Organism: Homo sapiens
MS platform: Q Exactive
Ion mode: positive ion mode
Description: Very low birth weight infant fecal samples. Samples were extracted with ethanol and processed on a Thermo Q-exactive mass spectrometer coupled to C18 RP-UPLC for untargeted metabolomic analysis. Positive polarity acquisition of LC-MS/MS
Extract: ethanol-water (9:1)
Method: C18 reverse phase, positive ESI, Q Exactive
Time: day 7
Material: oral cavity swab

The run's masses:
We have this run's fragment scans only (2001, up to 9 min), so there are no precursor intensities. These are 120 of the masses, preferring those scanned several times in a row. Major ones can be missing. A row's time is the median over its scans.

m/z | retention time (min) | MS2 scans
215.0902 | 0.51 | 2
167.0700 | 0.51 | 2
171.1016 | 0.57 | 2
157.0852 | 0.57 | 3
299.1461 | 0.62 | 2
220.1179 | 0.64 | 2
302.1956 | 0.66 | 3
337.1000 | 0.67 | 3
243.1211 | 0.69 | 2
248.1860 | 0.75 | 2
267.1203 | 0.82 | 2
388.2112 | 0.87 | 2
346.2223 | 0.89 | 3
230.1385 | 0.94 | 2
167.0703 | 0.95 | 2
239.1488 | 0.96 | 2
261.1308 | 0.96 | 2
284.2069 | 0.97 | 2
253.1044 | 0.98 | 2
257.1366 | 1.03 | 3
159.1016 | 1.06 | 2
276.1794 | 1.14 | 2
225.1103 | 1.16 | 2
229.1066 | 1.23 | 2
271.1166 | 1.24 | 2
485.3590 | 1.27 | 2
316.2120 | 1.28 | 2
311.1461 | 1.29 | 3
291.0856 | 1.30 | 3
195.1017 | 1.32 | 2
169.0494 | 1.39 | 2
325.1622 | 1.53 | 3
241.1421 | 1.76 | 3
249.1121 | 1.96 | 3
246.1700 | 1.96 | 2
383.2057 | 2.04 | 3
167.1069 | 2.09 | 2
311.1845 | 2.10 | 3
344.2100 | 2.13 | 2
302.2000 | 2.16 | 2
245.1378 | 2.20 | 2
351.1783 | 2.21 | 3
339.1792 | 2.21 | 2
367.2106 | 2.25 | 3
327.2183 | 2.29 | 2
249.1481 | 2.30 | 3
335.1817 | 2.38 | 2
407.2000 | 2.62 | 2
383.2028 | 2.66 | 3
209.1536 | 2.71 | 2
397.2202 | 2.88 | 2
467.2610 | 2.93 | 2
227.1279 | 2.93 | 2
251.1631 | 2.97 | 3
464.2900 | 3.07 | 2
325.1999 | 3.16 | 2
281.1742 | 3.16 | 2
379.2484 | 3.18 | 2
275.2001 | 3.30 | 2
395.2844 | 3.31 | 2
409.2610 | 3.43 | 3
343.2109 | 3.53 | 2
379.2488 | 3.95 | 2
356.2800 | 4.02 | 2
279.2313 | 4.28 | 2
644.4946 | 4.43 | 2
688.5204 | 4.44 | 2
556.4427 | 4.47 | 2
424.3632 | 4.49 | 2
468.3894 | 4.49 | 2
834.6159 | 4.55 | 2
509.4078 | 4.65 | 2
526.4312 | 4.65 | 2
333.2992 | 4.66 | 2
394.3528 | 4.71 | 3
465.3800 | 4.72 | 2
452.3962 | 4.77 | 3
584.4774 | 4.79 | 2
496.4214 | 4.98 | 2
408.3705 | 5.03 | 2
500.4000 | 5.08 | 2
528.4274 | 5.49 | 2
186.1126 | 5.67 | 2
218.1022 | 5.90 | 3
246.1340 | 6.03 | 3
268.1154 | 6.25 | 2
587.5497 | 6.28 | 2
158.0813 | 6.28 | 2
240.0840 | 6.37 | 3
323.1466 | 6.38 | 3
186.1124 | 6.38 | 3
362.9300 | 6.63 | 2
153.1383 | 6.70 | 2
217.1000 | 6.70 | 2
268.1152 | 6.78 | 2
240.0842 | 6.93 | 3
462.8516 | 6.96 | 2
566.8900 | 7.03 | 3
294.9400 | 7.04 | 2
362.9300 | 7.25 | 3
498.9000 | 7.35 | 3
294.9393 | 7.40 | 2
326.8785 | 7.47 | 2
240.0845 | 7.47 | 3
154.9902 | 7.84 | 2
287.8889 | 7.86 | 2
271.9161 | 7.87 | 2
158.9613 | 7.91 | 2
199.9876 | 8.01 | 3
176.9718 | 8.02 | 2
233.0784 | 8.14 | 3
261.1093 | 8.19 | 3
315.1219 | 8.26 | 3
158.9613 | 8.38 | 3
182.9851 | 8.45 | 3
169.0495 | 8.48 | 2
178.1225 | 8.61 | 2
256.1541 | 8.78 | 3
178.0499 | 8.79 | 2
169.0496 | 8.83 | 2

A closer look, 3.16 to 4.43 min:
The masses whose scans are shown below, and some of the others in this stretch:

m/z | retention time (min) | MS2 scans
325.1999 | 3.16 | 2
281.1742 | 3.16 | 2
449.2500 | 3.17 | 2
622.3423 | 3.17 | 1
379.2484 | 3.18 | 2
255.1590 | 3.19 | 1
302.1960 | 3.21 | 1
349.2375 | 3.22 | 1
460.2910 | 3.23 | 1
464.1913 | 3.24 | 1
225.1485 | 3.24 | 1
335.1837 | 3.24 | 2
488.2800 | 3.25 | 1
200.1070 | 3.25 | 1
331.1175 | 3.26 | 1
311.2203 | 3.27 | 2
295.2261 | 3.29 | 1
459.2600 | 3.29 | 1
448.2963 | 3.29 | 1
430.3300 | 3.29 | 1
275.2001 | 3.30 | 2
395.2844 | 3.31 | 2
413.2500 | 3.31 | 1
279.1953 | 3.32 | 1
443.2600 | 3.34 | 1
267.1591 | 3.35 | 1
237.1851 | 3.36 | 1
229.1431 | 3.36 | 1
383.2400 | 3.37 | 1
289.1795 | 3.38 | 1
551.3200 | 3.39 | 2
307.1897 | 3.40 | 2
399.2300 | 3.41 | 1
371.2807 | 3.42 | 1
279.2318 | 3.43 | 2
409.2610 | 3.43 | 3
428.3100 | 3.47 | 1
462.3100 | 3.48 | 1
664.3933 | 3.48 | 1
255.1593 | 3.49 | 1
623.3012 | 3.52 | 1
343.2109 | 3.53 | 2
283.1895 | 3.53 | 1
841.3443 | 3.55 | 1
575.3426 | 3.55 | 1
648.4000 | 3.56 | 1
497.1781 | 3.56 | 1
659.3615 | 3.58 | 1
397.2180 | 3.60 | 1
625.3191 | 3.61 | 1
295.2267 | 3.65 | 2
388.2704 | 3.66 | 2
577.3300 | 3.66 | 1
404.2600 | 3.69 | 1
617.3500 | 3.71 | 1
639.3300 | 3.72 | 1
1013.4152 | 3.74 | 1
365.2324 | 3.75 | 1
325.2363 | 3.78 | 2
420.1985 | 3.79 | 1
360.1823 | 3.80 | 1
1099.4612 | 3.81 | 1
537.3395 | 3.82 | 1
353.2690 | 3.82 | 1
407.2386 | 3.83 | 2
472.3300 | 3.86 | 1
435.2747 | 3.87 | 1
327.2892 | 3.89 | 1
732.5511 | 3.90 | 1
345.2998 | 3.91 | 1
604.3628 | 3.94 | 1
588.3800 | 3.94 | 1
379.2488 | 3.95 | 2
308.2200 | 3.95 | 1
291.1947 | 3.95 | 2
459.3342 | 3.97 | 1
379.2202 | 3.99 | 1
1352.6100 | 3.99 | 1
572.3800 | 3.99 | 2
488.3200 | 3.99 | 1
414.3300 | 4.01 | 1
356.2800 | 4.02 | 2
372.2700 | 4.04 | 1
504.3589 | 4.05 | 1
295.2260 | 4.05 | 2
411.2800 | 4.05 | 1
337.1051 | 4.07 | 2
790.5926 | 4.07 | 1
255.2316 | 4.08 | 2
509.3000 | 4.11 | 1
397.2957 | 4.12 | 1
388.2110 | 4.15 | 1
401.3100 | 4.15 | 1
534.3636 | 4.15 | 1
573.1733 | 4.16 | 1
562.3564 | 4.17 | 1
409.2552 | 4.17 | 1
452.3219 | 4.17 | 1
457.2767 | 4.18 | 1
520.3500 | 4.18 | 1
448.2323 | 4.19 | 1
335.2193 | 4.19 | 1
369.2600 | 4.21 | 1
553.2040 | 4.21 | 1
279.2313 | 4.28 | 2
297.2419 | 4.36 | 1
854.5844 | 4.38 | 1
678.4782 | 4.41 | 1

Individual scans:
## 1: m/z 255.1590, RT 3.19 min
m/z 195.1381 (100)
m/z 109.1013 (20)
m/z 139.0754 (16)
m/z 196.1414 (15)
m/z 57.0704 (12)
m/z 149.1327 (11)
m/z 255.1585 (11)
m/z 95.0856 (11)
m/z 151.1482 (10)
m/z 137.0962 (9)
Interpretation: Ion formula C14H23O4+; adduct and structure open.
Assigned peaks:
  57.0704: C4H9+
  95.0856: C7H11+
  109.1013: C8H13+
  137.0962: C9H13O+
  139.0754: C8H11O2+
  149.1327: C11H17+
  151.1482: C11H19+
  195.1381: C12H19O2+ loss of C2H4O2
  255.1585: C14H23O4+ precursor

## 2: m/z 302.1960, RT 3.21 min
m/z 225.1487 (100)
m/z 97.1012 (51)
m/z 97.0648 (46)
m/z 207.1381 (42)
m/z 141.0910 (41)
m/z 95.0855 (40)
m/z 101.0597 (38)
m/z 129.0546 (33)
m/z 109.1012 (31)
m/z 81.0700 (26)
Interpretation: Likely formula C15H24O5 ([M+NH4]+, ion C15H28NO5+).
Assigned peaks:
  81.0700: C6H9+
  95.0855: C7H11+
  97.0648: C6H9O+
  97.1012: C7H13+
  101.0597: C5H9O2+
  109.1012: C8H13+
  129.0546: C6H9O3+
  141.0910: C8H13O2+
  207.1381: C13H19O2+
  225.1487: C13H21O3+ loss of C2H7NO2

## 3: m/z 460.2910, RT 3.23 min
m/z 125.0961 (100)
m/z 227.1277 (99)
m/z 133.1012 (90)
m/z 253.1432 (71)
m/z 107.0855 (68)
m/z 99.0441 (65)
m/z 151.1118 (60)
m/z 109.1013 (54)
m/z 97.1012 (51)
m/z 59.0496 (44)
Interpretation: Likely formula C23H38O8 ([M+NH4]+, ion C23H42NO8+).
Assigned peaks:
  59.0496: C3H7O+
  97.1012: C7H13+
  99.0441: C5H7O2+
  107.0855: C8H11+
  109.1013: C8H13+
  151.1118: C10H15O+
  227.1277: C12H19O4+
  253.1432: C14H21O4+

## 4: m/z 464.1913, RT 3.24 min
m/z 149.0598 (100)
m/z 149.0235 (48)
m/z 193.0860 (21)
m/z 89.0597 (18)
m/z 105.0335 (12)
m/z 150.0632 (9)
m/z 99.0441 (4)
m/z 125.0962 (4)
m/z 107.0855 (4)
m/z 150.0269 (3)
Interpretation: Likely formula C23H26O9 ([M+NH4]+, ion C23H30NO9+).
Assigned peaks:
  89.0597: C4H9O2+
  99.0441: C5H7O2+
  105.0335: C7H5O+
  149.0235: C8H5O3+
  149.0598: C9H9O2+
  193.0860: C11H13O3+
Chance of each structure for C23H26O9 [M+NH4]+:
  23% O=C(OCCOCCOC(=O)c1ccccc1C(=O)OCCOCCO)c1ccccc1 (in silico)
  77% other

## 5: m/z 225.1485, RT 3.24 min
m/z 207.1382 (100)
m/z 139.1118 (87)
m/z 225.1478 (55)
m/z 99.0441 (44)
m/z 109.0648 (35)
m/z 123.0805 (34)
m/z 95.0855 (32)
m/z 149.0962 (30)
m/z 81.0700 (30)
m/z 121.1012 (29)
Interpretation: Ion formula C13H21O3+; adduct and structure open.
Assigned peaks:
  81.0700: C6H9+
  95.0855: C7H11+
  99.0441: C5H7O2+
  109.0648: C7H9O+
  139.1118: C9H15O+ loss of C4H6O2
  207.1382: C13H19O2+ loss of H2O
  225.1478: C13H21O3+ precursor

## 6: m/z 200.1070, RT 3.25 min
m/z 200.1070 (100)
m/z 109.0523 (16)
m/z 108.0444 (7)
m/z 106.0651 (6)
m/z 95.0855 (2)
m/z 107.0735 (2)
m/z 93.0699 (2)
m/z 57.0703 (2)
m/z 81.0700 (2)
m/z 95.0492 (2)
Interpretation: Likely formula C13H13NO ([M+H]+, ion C13H14NO+).
Assigned peaks:
  57.0703: C4H9+
  81.0700: C6H9+
  93.0699: C7H9+
  95.0492: C6H7O+
  95.0855: C7H11+
  106.0651: C7H8N+ loss of C6H6O
  107.0735: C7H9N+•
  108.0444: C6H6NO+ loss of C7H8
  109.0523: C6H7NO+•
  200.1070: C13H14NO+ precursor

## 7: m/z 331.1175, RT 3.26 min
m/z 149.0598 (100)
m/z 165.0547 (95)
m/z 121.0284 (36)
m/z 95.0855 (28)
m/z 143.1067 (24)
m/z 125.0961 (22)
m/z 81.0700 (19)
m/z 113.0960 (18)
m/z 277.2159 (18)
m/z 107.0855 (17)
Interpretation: Likely formula C18H18O6 ([M+H]+, ion C18H19O6+).
Assigned peaks:
  81.0700: C6H9+
  95.0855: C7H11+
  107.0855: C8H11+
  113.0960: C7H13O+
  121.0284: C7H5O2+
  149.0598: C9H9O2+
  165.0547: C9H9O3+
Chance of each structure for C18H18O6 [M+H]+:
  15% O=C(OCCOCCOC(=O)c1ccc(O)cc1)c1ccccc1 (in silico)
  3% O=C(OCCOCCOC(=O)c1ccccc1O)c1ccccc1 (in silico)
  82% other

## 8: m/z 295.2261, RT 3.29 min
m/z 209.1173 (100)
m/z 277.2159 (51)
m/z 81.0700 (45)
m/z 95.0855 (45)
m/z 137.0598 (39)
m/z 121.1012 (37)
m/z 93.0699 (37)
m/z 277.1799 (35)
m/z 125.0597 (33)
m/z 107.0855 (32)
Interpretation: Ion formula C18H31O3+; adduct and structure open.
Assigned peaks:
  81.0700: C6H9+
  93.0699: C7H9+
  95.0855: C7H11+
  107.0855: C8H11+
  125.0597: C7H9O2+
  137.0598: C8H9O2+
  209.1173: C12H17O3+ loss of C6H14
  277.2159: C18H29O2+ loss of H2O

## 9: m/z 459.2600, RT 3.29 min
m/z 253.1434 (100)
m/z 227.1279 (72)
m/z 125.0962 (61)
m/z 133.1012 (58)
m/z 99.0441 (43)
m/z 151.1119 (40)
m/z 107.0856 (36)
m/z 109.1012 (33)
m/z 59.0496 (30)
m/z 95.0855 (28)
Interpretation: Ion formula C23H39O9+; adduct and structure open.
Assigned peaks:
  59.0496: C3H7O+
  95.0855: C7H11+
  99.0441: C5H7O2+
  107.0856: C8H11+
  109.1012: C8H13+
  151.1119: C10H15O+
  227.1279: C12H19O4+
  253.1434: C14H21O4+

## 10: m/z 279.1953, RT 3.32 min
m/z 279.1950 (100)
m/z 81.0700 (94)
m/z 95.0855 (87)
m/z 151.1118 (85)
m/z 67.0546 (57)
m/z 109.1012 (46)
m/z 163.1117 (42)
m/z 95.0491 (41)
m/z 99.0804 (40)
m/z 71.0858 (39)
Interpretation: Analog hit: FA 18:3;O | [M+H]+ | delta -16.0313 | -CH4. Formula C17H26O3, [M+H]+. The scaffold is a hypothesis.
Assigned peaks:
  67.0546: C5H7+
  71.0858: C5H11+
  81.0700: C6H9+
  95.0491: C6H7O+
  95.0855: C7H11+
  99.0804: C6H11O+
  109.1012: C8H13+
  151.1118: C10H15O+
  163.1117: C11H15O+
  279.1950: C17H27O3+ precursor

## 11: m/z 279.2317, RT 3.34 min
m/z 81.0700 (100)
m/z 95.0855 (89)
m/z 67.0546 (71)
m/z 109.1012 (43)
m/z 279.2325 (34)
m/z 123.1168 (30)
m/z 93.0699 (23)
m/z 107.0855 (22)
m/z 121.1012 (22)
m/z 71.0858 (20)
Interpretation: Ion formula C18H31O2+; adduct and structure open.
Assigned peaks:
  67.0546: C5H7+
  71.0858: C5H11+
  81.0700: C6H9+
  93.0699: C7H9+
  95.0855: C7H11+
  107.0855: C8H11+
  109.1012: C8H13+
  123.1168: C9H15+
  279.2325: C18H31O2+ precursor

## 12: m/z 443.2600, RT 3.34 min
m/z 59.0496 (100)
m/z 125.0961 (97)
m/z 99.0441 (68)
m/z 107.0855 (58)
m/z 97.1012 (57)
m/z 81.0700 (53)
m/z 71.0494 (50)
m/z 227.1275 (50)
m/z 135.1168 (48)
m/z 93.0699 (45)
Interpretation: Ion formula C23H39O8+; adduct and structure open.
Assigned peaks:
  59.0496: C3H7O+
  71.0494: C4H7O+
  81.0700: C6H9+
  93.0699: C7H9+
  97.1012: C7H13+
  99.0441: C5H7O2+
  107.0855: C8H11+
  135.1168: C10H15+
  227.1275: C12H19O4+

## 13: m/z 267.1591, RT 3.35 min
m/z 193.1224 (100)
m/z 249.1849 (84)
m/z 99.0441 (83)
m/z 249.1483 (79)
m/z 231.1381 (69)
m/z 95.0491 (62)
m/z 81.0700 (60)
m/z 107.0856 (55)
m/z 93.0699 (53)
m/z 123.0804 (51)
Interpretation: Ion formula C15H23O4+; adduct and structure open.
Assigned peaks:
  81.0700: C6H9+
  93.0699: C7H9+
  95.0491: C6H7O+
  99.0441: C5H7O2+
  107.0856: C8H11+
  193.1224: C12H17O2+ loss of C3H6O2
  231.1381: C15H19O2+ loss of 2 H2O
  249.1483: C15H21O3+ loss of H2O

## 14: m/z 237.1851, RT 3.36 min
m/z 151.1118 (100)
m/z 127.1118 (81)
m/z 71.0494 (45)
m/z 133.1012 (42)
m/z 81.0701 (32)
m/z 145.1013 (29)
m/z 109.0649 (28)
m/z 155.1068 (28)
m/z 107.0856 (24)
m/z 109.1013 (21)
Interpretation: Ion formula C15H25O2+; adduct and structure open.
Assigned peaks:
  71.0494: C4H7O+
  81.0701: C6H9+
  107.0856: C8H11+
  109.0649: C7H9O+
  109.1013: C8H13+
  127.1118: C8H15O+
  151.1118: C10H15O+ loss of C5H10O
  155.1068: C9H15O2+ loss of C6H10

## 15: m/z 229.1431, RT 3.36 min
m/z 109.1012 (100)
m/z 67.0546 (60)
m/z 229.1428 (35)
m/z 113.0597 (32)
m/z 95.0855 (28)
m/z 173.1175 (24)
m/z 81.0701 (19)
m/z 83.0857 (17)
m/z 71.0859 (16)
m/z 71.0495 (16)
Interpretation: Likely formula C12H20O4 ([M+H]+, ion C12H21O4+).
Assigned peaks:
  67.0546: C5H7+
  71.0495: C4H7O+
  71.0859: C5H11+
  81.0701: C6H9+
  83.0857: C6H11+
  95.0855: C7H11+
  109.1012: C8H13+
  113.0597: C6H9O2+
  173.1175: C9H17O3+ loss of C3H4O
  229.1428: C12H21O4+ precursor

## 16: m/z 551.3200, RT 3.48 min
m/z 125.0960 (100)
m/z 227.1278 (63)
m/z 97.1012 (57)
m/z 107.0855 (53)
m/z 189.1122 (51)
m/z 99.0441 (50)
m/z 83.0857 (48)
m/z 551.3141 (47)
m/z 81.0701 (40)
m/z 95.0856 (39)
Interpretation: Small ions: 107.0855 C8H11+, 97.1012 C7H13+, 95.0856 C7H11+, 83.0857 C6H11+, 81.0701 C6H9+. Candidate ion formulas, none certain: C30H47O9+, score 0.31. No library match.

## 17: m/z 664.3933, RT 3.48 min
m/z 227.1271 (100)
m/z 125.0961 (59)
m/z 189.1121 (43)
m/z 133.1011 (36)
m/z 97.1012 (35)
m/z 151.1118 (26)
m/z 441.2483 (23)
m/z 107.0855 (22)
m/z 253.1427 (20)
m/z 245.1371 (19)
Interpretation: Likely formula C32H54O13 ([M+NH4]+, ion C32H58NO13+).
Assigned peaks:
  97.1012: C7H13+
  107.0855: C8H11+
  151.1118: C10H15O+
  189.1121: C9H17O4+
  227.1271: C12H19O4+
  245.1371: C12H21O5+
  253.1427: C14H21O4+
  441.2483: C23H37O8+

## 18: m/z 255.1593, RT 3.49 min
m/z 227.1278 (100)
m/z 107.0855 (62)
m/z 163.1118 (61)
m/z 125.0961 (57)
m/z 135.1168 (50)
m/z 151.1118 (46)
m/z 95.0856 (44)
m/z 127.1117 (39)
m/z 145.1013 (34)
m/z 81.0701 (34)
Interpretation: Likely formula C14H22O4 ([M+H]+, ion C14H23O4+).
Assigned peaks:
  81.0701: C6H9+
  95.0856: C7H11+
  107.0855: C8H11+
  127.1117: C8H15O+
  135.1168: C10H15+
  145.1013: C11H13+
  151.1118: C10H15O+
  163.1118: C11H15O+ loss of C3H8O3
  227.1278: C12H19O4+ loss of C2H4

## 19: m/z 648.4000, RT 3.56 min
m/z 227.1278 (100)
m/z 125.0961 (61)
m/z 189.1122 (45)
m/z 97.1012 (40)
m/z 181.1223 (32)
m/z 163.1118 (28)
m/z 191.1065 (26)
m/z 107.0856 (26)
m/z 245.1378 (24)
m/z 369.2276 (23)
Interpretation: Likely formula C32H54O12 ([M+NH4]+, ion C32H58NO12+).
Assigned peaks:
  97.1012: C7H13+
  107.0856: C8H11+
  163.1118: C11H15O+
  181.1223: C11H17O2+
  189.1122: C9H17O4+
  191.1065: C12H15O2+
  227.1278: C12H19O4+
  245.1378: C12H21O5+
  369.2276: C20H33O6+

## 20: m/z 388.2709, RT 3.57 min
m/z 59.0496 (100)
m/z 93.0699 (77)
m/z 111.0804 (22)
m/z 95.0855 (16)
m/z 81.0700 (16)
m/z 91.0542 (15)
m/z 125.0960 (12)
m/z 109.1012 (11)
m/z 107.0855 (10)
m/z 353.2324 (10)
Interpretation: Likely formula C20H34O6 ([M+NH4]+, ion C20H38NO6+).
Assigned peaks:
  59.0496: C3H7O+
  81.0700: C6H9+
  91.0542: C7H7+
  93.0699: C7H9+
  95.0855: C7H11+
  107.0855: C8H11+
  109.1012: C8H13+
  111.0804: C7H11O+
  353.2324: C20H33O5+ loss of H2O + NH3

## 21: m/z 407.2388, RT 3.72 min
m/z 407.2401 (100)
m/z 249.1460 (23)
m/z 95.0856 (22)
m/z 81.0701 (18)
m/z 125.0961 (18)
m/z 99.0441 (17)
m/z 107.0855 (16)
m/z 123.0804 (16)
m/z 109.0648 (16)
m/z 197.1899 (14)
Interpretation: Tentative composition C21H36NaO6+. This ion alone may not settle the call.
Assigned peaks:
  81.0701: C6H9+
  95.0856: C7H11+
  99.0441: C5H7O2+
  107.0855: C8H11+
  109.0648: C7H9O+
  197.1899: C13H25O+
  249.1460: C13H22NaO3+
  407.2401: C21H36NaO6+ precursor

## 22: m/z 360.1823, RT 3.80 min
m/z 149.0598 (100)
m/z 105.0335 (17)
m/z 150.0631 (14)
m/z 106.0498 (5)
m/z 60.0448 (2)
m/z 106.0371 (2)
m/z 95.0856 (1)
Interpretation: Tentative composition C20H26NO5+.
Assigned peaks:
  105.0335: C7H5O+
  106.0498: C3H8NO3+
  149.0598: C9H9O2+

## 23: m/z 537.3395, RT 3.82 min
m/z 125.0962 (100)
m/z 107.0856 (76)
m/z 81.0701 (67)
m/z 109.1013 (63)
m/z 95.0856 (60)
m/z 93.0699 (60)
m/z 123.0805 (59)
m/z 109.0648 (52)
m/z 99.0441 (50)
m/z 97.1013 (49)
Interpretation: Tentative composition C30H49O8+. A better scan would help confirm this.
Assigned peaks:
  81.0701: C6H9+
  93.0699: C7H9+
  95.0856: C7H11+
  97.1013: C7H13+
  99.0441: C5H7O2+
  107.0856: C8H11+
  109.0648: C7H9O+
  109.1013: C8H13+

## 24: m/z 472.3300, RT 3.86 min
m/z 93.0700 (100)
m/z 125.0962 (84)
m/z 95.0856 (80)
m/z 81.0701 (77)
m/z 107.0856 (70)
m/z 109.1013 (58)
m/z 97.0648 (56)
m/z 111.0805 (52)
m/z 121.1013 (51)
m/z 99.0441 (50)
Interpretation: Small ions: 109.1013 C8H13+, 107.0856 C8H11+, 95.0856 C7H11+, 93.0700 C7H9+, 81.0701 C6H9+. No confident formula. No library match.

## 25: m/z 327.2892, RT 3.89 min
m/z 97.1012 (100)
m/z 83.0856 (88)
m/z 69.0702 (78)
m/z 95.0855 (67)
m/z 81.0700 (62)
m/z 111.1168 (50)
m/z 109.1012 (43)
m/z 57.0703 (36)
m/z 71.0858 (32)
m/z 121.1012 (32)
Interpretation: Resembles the [M+H]+ spectrum of FA 18:2;O (m/z 297.2424); the precursor differs by +C2H6. Likely C20H38O3, observed as [M+H]+. Treat the relationship as a lead only.
Assigned peaks:
  57.0703: C4H9+
  69.0702: C5H9+
  71.0858: C5H11+
  81.0700: C6H9+
  83.0856: C6H11+
  95.0855: C7H11+
  97.1012: C7H13+
  109.1012: C8H13+
  111.1168: C8H15+

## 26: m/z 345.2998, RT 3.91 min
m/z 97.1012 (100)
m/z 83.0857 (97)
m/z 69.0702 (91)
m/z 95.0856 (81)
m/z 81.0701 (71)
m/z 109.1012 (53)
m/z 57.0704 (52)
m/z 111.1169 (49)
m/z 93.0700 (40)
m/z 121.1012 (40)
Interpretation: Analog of FA 18:1;O2; mass difference +30.0470, +C2H6. Ion C20H41O4+, neutral C20H40O4. The formula is firmer than the structure.
Assigned peaks:
  57.0704: C4H9+
  69.0702: C5H9+
  81.0701: C6H9+
  83.0857: C6H11+
  93.0700: C7H9+
  95.0856: C7H11+
  97.1012: C7H13+
  109.1012: C8H13+
  111.1169: C8H15+

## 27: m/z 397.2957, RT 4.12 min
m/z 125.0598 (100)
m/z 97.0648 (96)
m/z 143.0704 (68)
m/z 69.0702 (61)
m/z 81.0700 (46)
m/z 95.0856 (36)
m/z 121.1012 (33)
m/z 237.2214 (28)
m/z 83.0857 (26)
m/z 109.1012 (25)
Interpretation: Tentative composition C23H41O5+.
Assigned peaks:
  69.0702: C5H9+
  81.0700: C6H9+
  83.0857: C6H11+
  95.0856: C7H11+
  97.0648: C6H9O+
  109.1012: C8H13+
  125.0598: C7H9O2+
  143.0704: C7H11O3+
  237.2214: C16H29O+

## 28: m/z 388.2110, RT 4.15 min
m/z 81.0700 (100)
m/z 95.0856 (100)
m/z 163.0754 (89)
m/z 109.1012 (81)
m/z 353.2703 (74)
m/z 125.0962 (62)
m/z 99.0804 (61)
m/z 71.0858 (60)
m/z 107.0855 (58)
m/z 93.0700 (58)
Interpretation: Ion formula C22H30NO5+; adduct and structure open. A better scan would help confirm this.
Assigned peaks:
  71.0858: C5H11+
  81.0700: C6H9+
  93.0700: C7H9+
  95.0856: C7H11+
  99.0804: C6H11O+
  107.0855: C8H11+
  109.1012: C8H13+
  163.0754: C10H11O2+

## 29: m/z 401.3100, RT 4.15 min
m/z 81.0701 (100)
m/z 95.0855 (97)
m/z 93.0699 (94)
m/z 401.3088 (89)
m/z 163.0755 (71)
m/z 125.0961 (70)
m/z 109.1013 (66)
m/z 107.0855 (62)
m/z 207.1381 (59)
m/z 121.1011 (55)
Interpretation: Small ions: 109.1013 C8H13+, 107.0855 C8H11+, 95.0855 C7H11+, 93.0699 C7H9+, 81.0701 C6H9+. No confident formula. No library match.

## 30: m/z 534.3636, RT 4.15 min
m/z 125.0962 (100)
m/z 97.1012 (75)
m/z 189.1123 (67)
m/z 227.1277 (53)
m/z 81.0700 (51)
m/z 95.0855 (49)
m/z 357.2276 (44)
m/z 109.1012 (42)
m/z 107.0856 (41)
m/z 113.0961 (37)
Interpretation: Tentative composition C27H52NO9+.
Assigned peaks:
  81.0700: C6H9+
  95.0855: C7H11+
  97.1012: C7H13+
  107.0856: C8H11+
  109.1012: C8H13+
  113.0961: C7H13O+
  189.1123: C9H17O4+
  227.1277: C12H19O4+
  357.2276: C19H33O6+

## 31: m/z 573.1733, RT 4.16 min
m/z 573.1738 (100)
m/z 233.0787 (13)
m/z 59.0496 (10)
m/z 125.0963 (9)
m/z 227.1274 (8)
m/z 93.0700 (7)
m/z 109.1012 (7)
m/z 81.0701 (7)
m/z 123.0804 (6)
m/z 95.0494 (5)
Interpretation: Likely formula C30H30O10 ([M+Na]+, ion C30H30NaO10+). A better scan would help confirm this.
Assigned peaks:
  59.0496: C3H7O+
  81.0701: C6H9+
  93.0700: C7H9+
  95.0494: C6H7O+
  109.1012: C8H13+
  227.1274: C12H19O4+
  233.0787: C11H14NaO4+
  573.1738: C30H30NaO10+ precursor
Chance of each structure for C30H30O10 [M+Na]+:
  16% O=C(OCCOCCOC(=O)c1ccccc1C(=O)OCCOCCOC(=O)c1ccccc1)c1ccccc1 (in silico)
  84% other

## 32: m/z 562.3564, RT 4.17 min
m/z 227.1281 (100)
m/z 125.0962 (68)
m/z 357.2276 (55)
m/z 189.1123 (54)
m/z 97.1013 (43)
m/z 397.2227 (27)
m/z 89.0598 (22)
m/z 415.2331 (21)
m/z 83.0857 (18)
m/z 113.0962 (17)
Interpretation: Tentative composition C28H52NO10+.
Assigned peaks:
  83.0857: C6H11+
  89.0598: C4H9O2+
  97.1013: C7H13+
  113.0962: C7H13O+
  189.1123: C9H17O4+
  227.1281: C12H19O4+
  357.2276: C19H33O6+
  415.2331: C21H35O8+

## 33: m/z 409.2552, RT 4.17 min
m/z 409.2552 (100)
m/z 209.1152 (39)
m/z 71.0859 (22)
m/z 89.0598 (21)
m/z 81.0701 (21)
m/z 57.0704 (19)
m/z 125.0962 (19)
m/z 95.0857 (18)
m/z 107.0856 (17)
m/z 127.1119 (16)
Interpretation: Tentative composition C21H38NaO6+. This ion alone may not settle the call.
Assigned peaks:
  57.0704: C4H9+
  71.0859: C5H11+
  81.0701: C6H9+
  95.0857: C7H11+
  107.0856: C8H11+
  127.1119: C8H15O+
  209.1152: C10H18NaO3+
  409.2552: C21H38NaO6+ precursor

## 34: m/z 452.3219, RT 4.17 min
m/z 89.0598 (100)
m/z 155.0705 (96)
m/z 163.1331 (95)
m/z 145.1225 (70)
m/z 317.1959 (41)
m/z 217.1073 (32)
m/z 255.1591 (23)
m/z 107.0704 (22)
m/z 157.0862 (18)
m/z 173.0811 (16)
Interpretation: Likely Bis[2-(2-butoxyethoxy)ethyl] hexandioate, CCCCOCCOCCOC(=O)CCCCC(=O)OCCOCCOCCCC (C22H42O8, [M+NH4]+).
Assigned peaks:
  89.0598: C4H9O2+
  107.0704: C4H11O3+
  145.1225: C8H17O2+
  155.0705: C8H11O3+
  157.0862: C8H13O3+
  163.1331: C8H19O3+
  173.0811: C8H13O4+
  217.1073: C10H17O5+
Chance of each structure for C22H42O8 [M+NH4]+:
  71% Bis[2-(2-butoxyethoxy)ethyl] hexandioate, CCCCOCCOCCOC(=O)CCCCC(=O)OCCOCCOCCCC
  3% bis[2-(2-butoxyethoxy)ethyl] 2-propylpropanedioate, CCCCOCCOCCOC(=O)C(CCC)C(=O)OCCOCCOCCCC
  26% other

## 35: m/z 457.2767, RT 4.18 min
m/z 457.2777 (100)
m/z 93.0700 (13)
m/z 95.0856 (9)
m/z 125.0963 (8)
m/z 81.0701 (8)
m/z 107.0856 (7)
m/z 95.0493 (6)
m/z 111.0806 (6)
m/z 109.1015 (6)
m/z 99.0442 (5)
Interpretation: Appears at about the same time as scan 34, and the two masses fit one molecule, C22H42O8, as [M+NH4]+ there and [M+Na]+ here. Likely Bis[2-(2-butoxyethoxy)ethyl] hexandioate, CCCCOCCOCCOC(=O)CCCCC(=O)OCCOCCOCCCC or a close isomer (C22H42O8, [M+Na]+). This ion alone may not settle the call.
Assigned peaks:
  81.0701: C6H9+
  93.0700: C7H9+
  95.0493: C6H7O+
  95.0856: C7H11+
  99.0442: C5H7O2+
  107.0856: C8H11+
  109.1015: C8H13+
  111.0806: C7H11O+
  457.2777: C22H42NaO8+ precursor

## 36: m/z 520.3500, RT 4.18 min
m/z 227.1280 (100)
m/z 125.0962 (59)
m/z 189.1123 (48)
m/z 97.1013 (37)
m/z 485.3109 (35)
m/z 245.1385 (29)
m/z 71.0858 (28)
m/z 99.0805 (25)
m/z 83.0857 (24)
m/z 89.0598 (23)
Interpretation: Likely formula C26H46O9 ([M+NH4]+, ion C26H50NO9+).
Assigned peaks:
  71.0858: C5H11+
  83.0857: C6H11+
  89.0598: C4H9O2+
  97.1013: C7H13+
  99.0805: C6H11O+
  189.1123: C9H17O4+
  227.1280: C12H19O4+
  245.1385: C12H21O5+
  485.3109: C26H45O8+ loss of H2O + NH3

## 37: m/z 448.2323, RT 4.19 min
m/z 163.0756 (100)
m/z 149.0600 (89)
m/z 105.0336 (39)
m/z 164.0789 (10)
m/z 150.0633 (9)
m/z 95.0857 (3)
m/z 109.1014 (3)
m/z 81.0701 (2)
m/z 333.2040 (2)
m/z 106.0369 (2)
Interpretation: Likely formula C24H30O7 ([M+NH4]+, ion C24H34NO7+).
Assigned peaks:
  105.0336: C7H5O+
  149.0600: C9H9O2+
  163.0756: C10H11O2+

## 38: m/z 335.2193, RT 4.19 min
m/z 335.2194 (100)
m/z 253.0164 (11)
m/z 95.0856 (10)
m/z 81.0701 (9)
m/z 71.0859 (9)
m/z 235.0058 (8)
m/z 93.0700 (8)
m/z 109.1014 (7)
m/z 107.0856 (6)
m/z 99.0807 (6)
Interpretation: Ion formula C20H31O4+; adduct and structure open. A better scan would help confirm this.
Assigned peaks:
  71.0859: C5H11+
  81.0701: C6H9+
  93.0700: C7H9+
  95.0856: C7H11+
  99.0807: C6H11O+
  107.0856: C8H11+
  109.1014: C8H13+
  335.2194: C20H31O4+ precursor

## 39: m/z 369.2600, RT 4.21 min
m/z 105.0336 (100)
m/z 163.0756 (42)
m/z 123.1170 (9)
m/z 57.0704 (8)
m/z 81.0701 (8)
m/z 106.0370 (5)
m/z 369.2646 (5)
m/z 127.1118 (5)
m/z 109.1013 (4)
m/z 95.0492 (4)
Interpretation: Small ions: 123.1170 C9H15+, 81.0701 C6H9+, 57.0704 C4H9+. No confident formula. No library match.

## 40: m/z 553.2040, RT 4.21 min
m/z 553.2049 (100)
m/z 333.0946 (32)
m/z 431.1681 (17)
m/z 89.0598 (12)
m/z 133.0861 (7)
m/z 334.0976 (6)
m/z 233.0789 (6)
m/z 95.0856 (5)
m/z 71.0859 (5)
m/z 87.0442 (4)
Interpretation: Tentative composition C28H34NaO10+. A better scan would help confirm this.
Assigned peaks:
  71.0859: C5H11+
  87.0442: C4H7O2+
  89.0598: C4H9O2+
  95.0856: C7H11+
  233.0789: C11H14NaO4+
  333.0946: C15H18NaO7+
  553.2049: C28H34NaO10+ precursor

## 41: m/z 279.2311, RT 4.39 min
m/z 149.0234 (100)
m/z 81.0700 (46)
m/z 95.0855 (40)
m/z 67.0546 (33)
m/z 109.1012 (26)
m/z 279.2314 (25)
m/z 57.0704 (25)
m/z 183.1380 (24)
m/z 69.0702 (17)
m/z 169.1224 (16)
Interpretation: Ion formula C18H31O2+; adduct and structure open.
Assigned peaks:
  57.0704: C4H9+
  67.0546: C5H7+
  69.0702: C5H9+
  81.0700: C6H9+
  95.0855: C7H11+
  109.1012: C8H13+
  169.1224: C10H17O2+
  183.1380: C11H19O2+ loss of C7H12
  279.2314: C18H31O2+ precursor

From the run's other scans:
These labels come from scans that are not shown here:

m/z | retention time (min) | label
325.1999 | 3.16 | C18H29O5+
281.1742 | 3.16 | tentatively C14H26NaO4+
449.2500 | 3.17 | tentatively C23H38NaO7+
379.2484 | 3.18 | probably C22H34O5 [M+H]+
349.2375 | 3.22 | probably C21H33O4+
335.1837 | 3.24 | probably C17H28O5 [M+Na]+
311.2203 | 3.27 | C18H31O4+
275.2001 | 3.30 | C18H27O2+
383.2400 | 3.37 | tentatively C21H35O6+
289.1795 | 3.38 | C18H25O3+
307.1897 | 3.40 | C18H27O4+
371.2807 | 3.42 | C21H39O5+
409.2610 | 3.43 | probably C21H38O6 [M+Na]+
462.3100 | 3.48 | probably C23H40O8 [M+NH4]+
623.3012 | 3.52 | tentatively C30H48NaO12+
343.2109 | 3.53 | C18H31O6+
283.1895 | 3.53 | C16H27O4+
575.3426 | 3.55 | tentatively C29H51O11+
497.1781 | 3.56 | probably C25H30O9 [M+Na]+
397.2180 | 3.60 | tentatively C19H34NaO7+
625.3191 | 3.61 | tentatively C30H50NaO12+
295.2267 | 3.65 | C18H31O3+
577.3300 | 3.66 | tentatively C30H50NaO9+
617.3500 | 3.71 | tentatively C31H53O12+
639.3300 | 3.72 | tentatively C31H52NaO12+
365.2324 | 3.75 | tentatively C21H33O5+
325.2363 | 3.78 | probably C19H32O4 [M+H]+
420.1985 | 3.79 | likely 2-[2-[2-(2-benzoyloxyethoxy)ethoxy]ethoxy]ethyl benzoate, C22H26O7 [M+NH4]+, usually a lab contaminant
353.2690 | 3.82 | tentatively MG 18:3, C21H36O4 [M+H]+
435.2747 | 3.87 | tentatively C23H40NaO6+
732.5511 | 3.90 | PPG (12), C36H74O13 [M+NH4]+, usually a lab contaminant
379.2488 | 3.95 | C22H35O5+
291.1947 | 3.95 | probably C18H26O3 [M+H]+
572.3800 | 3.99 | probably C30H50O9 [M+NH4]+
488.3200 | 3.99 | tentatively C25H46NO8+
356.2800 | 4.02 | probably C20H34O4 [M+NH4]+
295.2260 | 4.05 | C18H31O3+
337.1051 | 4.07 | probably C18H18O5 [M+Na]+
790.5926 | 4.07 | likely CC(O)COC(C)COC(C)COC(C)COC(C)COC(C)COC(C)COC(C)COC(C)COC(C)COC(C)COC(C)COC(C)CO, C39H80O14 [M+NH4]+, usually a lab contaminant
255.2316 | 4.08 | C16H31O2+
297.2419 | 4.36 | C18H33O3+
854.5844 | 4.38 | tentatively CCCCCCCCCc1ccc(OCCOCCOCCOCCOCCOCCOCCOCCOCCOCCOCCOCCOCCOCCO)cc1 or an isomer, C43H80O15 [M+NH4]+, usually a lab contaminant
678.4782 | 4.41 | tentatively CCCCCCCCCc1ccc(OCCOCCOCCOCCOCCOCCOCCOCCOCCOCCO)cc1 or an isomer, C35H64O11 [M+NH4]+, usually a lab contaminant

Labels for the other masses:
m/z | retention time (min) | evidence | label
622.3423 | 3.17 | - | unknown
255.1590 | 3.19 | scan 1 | C14H23O4+
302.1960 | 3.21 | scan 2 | probably C15H24O5 [M+NH4]+
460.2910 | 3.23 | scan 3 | probably C23H38O8 [M+NH4]+
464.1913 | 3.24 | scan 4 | probably C23H26O9 [M+NH4]+
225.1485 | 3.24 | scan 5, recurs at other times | C13H21O3+ (perhaps background, or a peak's tail)
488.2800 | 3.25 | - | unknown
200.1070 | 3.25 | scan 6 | probably C13H13NO [M+H]+
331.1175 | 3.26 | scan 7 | probably C18H18O6 [M+H]+
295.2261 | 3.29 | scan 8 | C18H31O3+
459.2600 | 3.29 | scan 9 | C23H39O9+
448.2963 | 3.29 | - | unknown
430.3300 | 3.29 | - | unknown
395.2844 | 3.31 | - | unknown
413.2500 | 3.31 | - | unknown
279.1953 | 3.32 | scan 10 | probably C17H26O3 [M+H]+
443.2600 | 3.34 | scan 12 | C23H39O8+
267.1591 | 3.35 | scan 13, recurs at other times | C15H23O4+ (perhaps background, or a peak's tail)
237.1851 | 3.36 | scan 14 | C15H25O2+
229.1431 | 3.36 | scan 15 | probably C12H20O4 [M+H]+
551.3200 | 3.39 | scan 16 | unknown
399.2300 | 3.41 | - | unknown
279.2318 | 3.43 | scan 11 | C18H31O2+
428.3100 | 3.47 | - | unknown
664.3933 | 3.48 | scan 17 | probably C32H54O13 [M+NH4]+
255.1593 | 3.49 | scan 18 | probably C14H22O4 [M+H]+
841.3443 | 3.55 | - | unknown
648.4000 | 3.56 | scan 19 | probably C32H54O12 [M+NH4]+
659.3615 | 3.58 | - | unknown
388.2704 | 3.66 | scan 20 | probably C20H34O6 [M+NH4]+
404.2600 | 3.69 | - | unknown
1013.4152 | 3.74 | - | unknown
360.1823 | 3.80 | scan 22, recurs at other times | tentatively C20H26NO5+ (perhaps background, or a peak's tail)
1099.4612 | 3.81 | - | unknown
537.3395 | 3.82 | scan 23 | tentatively C30H49O8+
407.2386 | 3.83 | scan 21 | tentatively C21H36NaO6+
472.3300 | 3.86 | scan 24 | unknown
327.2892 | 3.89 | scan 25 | probably C20H38O3 [M+H]+
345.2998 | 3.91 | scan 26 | C20H41O4+
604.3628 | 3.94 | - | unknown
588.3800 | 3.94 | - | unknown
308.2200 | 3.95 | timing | probably [M+NH4]+ of the molecule that gives 291.1947 (C18H26O3)
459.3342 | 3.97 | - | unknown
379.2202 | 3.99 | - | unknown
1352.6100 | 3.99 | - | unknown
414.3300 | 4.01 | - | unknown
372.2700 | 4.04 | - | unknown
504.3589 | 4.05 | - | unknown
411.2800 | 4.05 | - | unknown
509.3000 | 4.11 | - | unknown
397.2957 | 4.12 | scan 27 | tentatively C23H41O5+
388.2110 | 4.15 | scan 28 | probably C22H30NO5+
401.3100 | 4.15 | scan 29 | unknown
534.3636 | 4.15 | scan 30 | tentatively C27H52NO9+
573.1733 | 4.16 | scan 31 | probably C30H30O10 [M+Na]+
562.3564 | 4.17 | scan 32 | tentatively C28H52NO10+
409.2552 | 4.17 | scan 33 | tentatively C21H38NaO6+
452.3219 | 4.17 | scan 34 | likely Bis[2-(2-butoxyethoxy)ethyl] hexandioate, C22H42O8 [M+NH4]+, usually a lab contaminant
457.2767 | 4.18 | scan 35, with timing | probably [M+Na]+ of the molecule that gives 452.3219 (likely Bis[2-(2-butoxyethoxy)ethyl] hexandioate), usually a lab contaminant
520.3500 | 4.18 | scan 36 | probably C26H46O9 [M+NH4]+
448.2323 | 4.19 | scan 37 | probably C24H30O7 [M+NH4]+
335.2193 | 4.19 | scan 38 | probably C20H31O4+
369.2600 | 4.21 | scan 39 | unknown
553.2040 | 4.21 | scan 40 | tentatively C28H34NaO10+
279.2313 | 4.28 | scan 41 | C18H31O2+

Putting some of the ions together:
- At 3.95 min, 2 masses probably come from one molecule, C18H26O3: 291.1947 [M+H]+ and 308.2200 [M+NH4]+.
- At 4.17 min, 2 masses probably come from one molecule, likely Bis[2-(2-butoxyethoxy)ethyl] hexandioate (C22H42O8), usually a lab contaminant: 452.3219 [M+NH4]+ and 457.2767 [M+Na]+.